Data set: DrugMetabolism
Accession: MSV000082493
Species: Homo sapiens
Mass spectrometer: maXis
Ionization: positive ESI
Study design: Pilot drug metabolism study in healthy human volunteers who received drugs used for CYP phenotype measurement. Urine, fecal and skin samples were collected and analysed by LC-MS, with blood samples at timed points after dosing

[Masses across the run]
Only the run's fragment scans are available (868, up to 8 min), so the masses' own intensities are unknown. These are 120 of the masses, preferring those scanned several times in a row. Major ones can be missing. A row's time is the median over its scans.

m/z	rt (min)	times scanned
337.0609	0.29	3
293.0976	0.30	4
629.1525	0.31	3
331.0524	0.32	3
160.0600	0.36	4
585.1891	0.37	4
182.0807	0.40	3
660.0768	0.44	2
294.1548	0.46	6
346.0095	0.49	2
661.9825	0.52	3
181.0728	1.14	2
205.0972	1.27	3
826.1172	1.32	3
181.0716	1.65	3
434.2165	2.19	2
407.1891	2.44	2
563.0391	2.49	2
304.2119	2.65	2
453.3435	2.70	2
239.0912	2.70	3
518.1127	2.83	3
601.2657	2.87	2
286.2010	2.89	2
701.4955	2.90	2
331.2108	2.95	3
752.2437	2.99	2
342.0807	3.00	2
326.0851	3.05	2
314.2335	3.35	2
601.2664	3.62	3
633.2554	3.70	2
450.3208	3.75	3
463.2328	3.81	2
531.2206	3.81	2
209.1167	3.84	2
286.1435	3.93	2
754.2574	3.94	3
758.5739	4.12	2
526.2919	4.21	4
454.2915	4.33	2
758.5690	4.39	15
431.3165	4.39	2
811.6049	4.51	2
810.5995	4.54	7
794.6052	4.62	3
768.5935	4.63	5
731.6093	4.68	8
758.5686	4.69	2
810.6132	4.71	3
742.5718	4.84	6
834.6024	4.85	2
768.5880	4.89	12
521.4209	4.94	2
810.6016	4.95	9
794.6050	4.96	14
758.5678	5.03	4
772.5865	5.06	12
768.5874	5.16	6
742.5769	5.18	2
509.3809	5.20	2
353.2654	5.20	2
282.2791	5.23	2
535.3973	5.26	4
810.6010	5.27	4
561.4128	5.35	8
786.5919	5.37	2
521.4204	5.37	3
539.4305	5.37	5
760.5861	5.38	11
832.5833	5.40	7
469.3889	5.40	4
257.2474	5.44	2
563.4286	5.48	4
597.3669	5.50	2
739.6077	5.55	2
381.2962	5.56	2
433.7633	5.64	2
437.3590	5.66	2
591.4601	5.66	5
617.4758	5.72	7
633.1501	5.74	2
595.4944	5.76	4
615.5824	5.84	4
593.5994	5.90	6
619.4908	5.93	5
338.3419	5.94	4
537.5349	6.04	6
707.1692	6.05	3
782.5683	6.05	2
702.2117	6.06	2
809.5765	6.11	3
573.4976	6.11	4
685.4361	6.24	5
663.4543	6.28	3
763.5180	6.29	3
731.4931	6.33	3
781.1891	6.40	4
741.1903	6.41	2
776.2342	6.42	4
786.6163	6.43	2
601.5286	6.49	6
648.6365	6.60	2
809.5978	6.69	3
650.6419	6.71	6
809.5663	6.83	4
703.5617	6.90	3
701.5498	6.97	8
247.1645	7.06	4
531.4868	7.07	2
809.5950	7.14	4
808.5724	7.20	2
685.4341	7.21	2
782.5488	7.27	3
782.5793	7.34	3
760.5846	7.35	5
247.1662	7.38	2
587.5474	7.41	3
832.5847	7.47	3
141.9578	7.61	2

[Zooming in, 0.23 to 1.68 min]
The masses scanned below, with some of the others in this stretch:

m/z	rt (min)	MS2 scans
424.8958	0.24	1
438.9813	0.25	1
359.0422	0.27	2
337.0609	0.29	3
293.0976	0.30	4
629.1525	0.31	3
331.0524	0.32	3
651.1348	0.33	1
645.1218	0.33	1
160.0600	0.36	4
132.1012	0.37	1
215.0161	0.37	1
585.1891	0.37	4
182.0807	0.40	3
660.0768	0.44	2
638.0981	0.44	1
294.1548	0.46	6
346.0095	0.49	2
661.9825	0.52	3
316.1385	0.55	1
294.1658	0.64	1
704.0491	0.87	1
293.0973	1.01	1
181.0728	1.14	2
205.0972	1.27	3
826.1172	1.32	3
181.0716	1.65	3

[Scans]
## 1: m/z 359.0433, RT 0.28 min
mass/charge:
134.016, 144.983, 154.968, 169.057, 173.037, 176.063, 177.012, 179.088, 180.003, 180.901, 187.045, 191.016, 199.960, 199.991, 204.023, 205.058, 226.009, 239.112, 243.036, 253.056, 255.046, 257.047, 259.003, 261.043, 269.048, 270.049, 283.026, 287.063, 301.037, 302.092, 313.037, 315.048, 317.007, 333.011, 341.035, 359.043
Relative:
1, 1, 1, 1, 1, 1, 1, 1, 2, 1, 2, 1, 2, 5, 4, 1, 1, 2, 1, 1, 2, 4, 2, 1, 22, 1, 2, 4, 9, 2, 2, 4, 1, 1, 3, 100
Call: Ion formula probably C10H8N8NaO6+. This ion alone may not settle the call.
Fragment ions: 359.043 C10H8N8NaO6+ (precursor) | 341.035 C10H6N8NaO5+ (H2O lost) | 313.037 C9H6N8NaO4+ (CH2O2 lost) | 301.037 C8H6N8NaO4+ (C2H2O2 lost) | 269.048 C8H6N8NaO2+ (C2H2O4 lost) | 253.056 C8H6N8NaO+ (C2H2O5 lost) | 154.968 C2N2NaO5+

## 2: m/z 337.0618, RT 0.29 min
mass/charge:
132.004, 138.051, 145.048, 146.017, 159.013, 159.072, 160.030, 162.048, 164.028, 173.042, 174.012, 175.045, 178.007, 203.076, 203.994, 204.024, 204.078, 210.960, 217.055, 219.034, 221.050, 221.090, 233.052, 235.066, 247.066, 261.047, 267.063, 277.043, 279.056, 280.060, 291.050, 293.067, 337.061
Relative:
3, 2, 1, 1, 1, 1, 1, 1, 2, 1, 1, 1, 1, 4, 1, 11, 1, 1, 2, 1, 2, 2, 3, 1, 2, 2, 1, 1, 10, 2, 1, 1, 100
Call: Ion formula probably C10H9N8O6+. This scan alone may not settle the call.
Fragment ions: 337.061 C10H9N8O6+ (precursor) | 279.056 C8H7N8O4+ (C2H2O2 lost) | 277.043 C8H5N8O4+ (C2H4O2 lost) | 261.047 C8H5N8O3+ (C2H4O3 lost) | 247.066 C8H7N8O2+ (C2H2O4 lost)

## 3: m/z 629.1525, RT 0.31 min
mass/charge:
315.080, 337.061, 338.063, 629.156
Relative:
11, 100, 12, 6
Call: Ranked ion formulas (unconfirmed): C27H33O15S+ 0.09.

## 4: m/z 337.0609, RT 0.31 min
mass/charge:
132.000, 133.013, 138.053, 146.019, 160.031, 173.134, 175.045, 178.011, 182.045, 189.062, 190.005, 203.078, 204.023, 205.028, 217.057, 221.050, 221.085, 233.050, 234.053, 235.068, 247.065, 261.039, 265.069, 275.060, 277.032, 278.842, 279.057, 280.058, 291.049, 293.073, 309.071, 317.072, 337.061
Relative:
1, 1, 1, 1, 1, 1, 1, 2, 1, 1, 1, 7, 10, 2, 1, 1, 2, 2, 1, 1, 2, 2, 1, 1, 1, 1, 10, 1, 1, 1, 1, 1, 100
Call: Ion formula probably C10H9N8O6+. This scan alone may not settle the call.
Fragment ions: 337.061 C10H9N8O6+ (precursor) | 309.071 C9H9N8O5+ (CO lost) | 293.073 C9H9N8O4+ (CO2 lost) | 279.057 C8H7N8O4+ (C2H2O2 lost) | 277.032 C9H5N6O5+ (CH4N2O lost) | 265.069 C9H9N6O4+ (CN2O2 lost) | 204.023 C5H6N3O6+ (C5H3N5 lost)

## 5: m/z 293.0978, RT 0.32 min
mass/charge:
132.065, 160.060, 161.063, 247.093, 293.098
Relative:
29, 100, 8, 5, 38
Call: [M+H]+ of EDTA (C10H16N2O8); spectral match. O=C(O)CN(CCN(CC(=O)O)CC(=O)O)CC(=O)O.
Fragment ions: 293.098 C10H17N2O8+ (precursor) | 247.093 C9H15N2O6+ (CH2O2 lost) | 160.060 C6H10NO4+ (*CCN(CC(=O)O)CC(=O)O) | 132.065 C5H10NO3+ (C5H7NO5 lost)

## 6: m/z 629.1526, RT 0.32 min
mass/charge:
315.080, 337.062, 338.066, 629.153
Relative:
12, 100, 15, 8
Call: Ranked ion formulas (unconfirmed): C27H33O15S+ 0.09.

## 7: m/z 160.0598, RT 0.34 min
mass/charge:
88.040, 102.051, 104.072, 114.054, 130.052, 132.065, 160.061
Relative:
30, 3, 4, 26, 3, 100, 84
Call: Ion formula probably C6H10NO4+. This scan alone may not settle the call.
Fragment ions: 160.061 C6H10NO4+ (precursor) | 132.065 C5H10NO3+ (CO lost) | 114.054 C5H8NO2+ (CH2O2 lost) | 88.040 C3H6NO2+ (C3H4O2 lost)
Chance of each structure: 2-(2-oxomorpholin-4-yl)acetic acid, O=C(O)CN1CCOC(=O)C1 as [M+H]+: 0.08 | N-(2-hydroxyethyl)iminodiacetic acid, O=C(O)CN(CCO)CC(=O)O as [M+H-H2O]+: 0.05 | none of these: 0.87

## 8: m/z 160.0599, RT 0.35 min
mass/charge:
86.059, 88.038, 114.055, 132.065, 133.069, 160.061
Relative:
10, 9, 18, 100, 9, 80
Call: Ion formula probably C6H10NO4+. This scan alone may not settle the call.
Fragment ions: 160.061 C6H10NO4+ (precursor) | 132.065 C5H10NO3+ (CO lost) | 114.055 C5H8NO2+ (CH2O2 lost) | 88.038 C3H6NO2+ (C3H4O2 lost) | 86.059 C4H8NO+ (C2H2O3 lost)
Chance of each structure: 2-(2-oxomorpholin-4-yl)acetic acid, O=C(O)CN1CCOC(=O)C1 as [M+H]+: 0.09 | N-(2-hydroxyethyl)iminodiacetic acid, O=C(O)CN(CCO)CC(=O)O as [M+H-H2O]+: 0.06 | none of these: 0.85

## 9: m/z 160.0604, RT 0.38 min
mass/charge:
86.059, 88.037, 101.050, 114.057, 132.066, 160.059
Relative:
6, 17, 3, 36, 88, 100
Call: Composition C6H10NO4+; not identified further. This scan alone may not settle the call.
Fragment ions: 160.059 C6H10NO4+ (precursor) | 132.066 C5H10NO3+ (CO lost) | 86.059 C4H8NO+ (C2H2O3 lost)
Chance of each structure: 2-(2-oxomorpholin-4-yl)acetic acid, O=C(O)CN1CCOC(=O)C1 as [M+H]+: 0.09 | N-(2-hydroxyethyl)iminodiacetic acid, O=C(O)CN(CCO)CC(=O)O as [M+H-H2O]+: 0.06 | none of these: 0.85

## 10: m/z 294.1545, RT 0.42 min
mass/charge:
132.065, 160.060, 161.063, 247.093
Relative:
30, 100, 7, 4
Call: Likely formula C12H23NO7 ([M+H]+, ion C12H24NO7+).
Fragment ions: 160.060 C6H10NO4+ (C6H14O3 lost) | 132.065 C5H10NO3+ (C7H14O4 lost)

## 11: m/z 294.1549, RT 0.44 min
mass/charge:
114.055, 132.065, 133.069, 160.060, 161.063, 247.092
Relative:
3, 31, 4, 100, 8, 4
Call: Likely formula C12H23NO7 ([M+H]+, ion C12H24NO7+).
Fragment ions: 160.060 C6H10NO4+ (C6H14O3 lost) | 132.065 C5H10NO3+ (C7H14O4 lost)

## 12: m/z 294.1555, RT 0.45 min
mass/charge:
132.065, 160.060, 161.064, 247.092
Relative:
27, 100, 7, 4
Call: Likely formula C12H23NO7 ([M+H]+, ion C12H24NO7+).
Fragment ions: 160.060 C6H10NO4+ (C6H14O3 lost) | 132.065 C5H10NO3+ (C7H14O4 lost)

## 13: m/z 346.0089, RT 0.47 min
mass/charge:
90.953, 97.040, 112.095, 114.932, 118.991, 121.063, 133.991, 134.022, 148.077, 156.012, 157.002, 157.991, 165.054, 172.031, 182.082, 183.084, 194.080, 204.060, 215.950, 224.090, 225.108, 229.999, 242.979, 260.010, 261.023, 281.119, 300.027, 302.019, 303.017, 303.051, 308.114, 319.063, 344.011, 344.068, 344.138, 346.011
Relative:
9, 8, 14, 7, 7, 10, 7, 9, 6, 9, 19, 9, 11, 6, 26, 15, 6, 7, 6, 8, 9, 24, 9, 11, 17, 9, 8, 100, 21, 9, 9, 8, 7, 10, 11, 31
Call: Mass differences fit CO2 to 302.019, C3H2O3 to 260.010. Low-mass fragments fit 97.040 C4H5N2O+.

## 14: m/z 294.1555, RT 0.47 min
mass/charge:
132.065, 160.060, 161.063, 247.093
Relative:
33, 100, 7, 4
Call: Likely formula C12H23NO7 ([M+H]+, ion C12H24NO7+). Likely class: Carboxylic acids and derivatives.
Fragment ions: 160.060 C6H10NO4+ (C6H14O3 lost) | 132.065 C5H10NO3+ (C7H14O4 lost)

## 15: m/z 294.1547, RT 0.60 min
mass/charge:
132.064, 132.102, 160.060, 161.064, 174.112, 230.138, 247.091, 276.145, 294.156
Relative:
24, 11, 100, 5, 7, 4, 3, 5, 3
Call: Likely formula C12H23NO7 ([M+H]+, ion C12H24NO7+). Likely class: Carboxylic acids and derivatives.
Fragment ions: 294.156 C12H24NO7+ (precursor) | 276.145 C12H22NO6+ (H2O lost) | 174.112 C8H16NO3+ (C4H8O4 lost) | 160.060 C6H10NO4+ (C6H14O3 lost) | 132.102 C6H14NO2+ (C6H10O5 lost) | 132.064 C5H10NO3+ (C7H14O4 lost)

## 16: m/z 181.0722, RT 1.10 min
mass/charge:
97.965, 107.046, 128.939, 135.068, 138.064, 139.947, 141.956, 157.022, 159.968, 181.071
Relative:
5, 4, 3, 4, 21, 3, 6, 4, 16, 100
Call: Composition C7H9N4O2+; not identified further. This scan alone may not settle the call.

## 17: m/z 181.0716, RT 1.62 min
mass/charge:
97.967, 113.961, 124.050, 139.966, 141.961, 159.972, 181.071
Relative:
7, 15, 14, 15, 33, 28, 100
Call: Composition C7H9N4O2+; not identified further. This scan alone may not settle the call.

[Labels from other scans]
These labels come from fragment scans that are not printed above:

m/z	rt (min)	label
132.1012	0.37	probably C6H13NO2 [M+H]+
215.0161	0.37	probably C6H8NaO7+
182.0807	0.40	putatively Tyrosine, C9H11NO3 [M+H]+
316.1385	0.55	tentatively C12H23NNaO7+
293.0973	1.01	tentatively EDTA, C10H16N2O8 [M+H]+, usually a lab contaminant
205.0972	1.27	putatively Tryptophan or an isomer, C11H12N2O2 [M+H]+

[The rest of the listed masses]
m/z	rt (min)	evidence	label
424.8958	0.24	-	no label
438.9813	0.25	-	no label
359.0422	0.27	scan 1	tentatively C10H8N8NaO6+
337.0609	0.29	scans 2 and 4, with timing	tentatively C10H9N8O6+, though it may just be [M+2Na-H]+ of the molecule that gives 293.0976 (putatively EDTA), usually a lab contaminant
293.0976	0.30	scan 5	putatively EDTA, C10H16N2O8 [M+H]+, usually a lab contaminant
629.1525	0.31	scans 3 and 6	no label
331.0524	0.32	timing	probably [M+K]+ of the molecule that gives 293.0976 (putatively EDTA), usually a lab contaminant
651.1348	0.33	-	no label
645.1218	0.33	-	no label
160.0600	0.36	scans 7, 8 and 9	tentatively C6H10NO4+
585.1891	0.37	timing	probably [2M+H]+ of the molecule that gives 293.0976 (putatively EDTA), usually a lab contaminant
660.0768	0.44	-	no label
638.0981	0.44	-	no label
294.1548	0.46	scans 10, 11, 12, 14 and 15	probably C12H23NO7 [M+H]+
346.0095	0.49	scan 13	no label
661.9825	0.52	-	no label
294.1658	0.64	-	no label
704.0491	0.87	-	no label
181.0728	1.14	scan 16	probably C7H9N4O2+
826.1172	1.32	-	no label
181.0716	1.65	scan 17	probably C7H9N4O2+

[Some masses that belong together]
- At 0.30 min, 3 masses probably come from one molecule, putatively EDTA (C10H16N2O8), usually a lab contaminant: 293.0976 [M+H]+, 331.0524 [M+K]+ and 585.1891 [2M+H]+.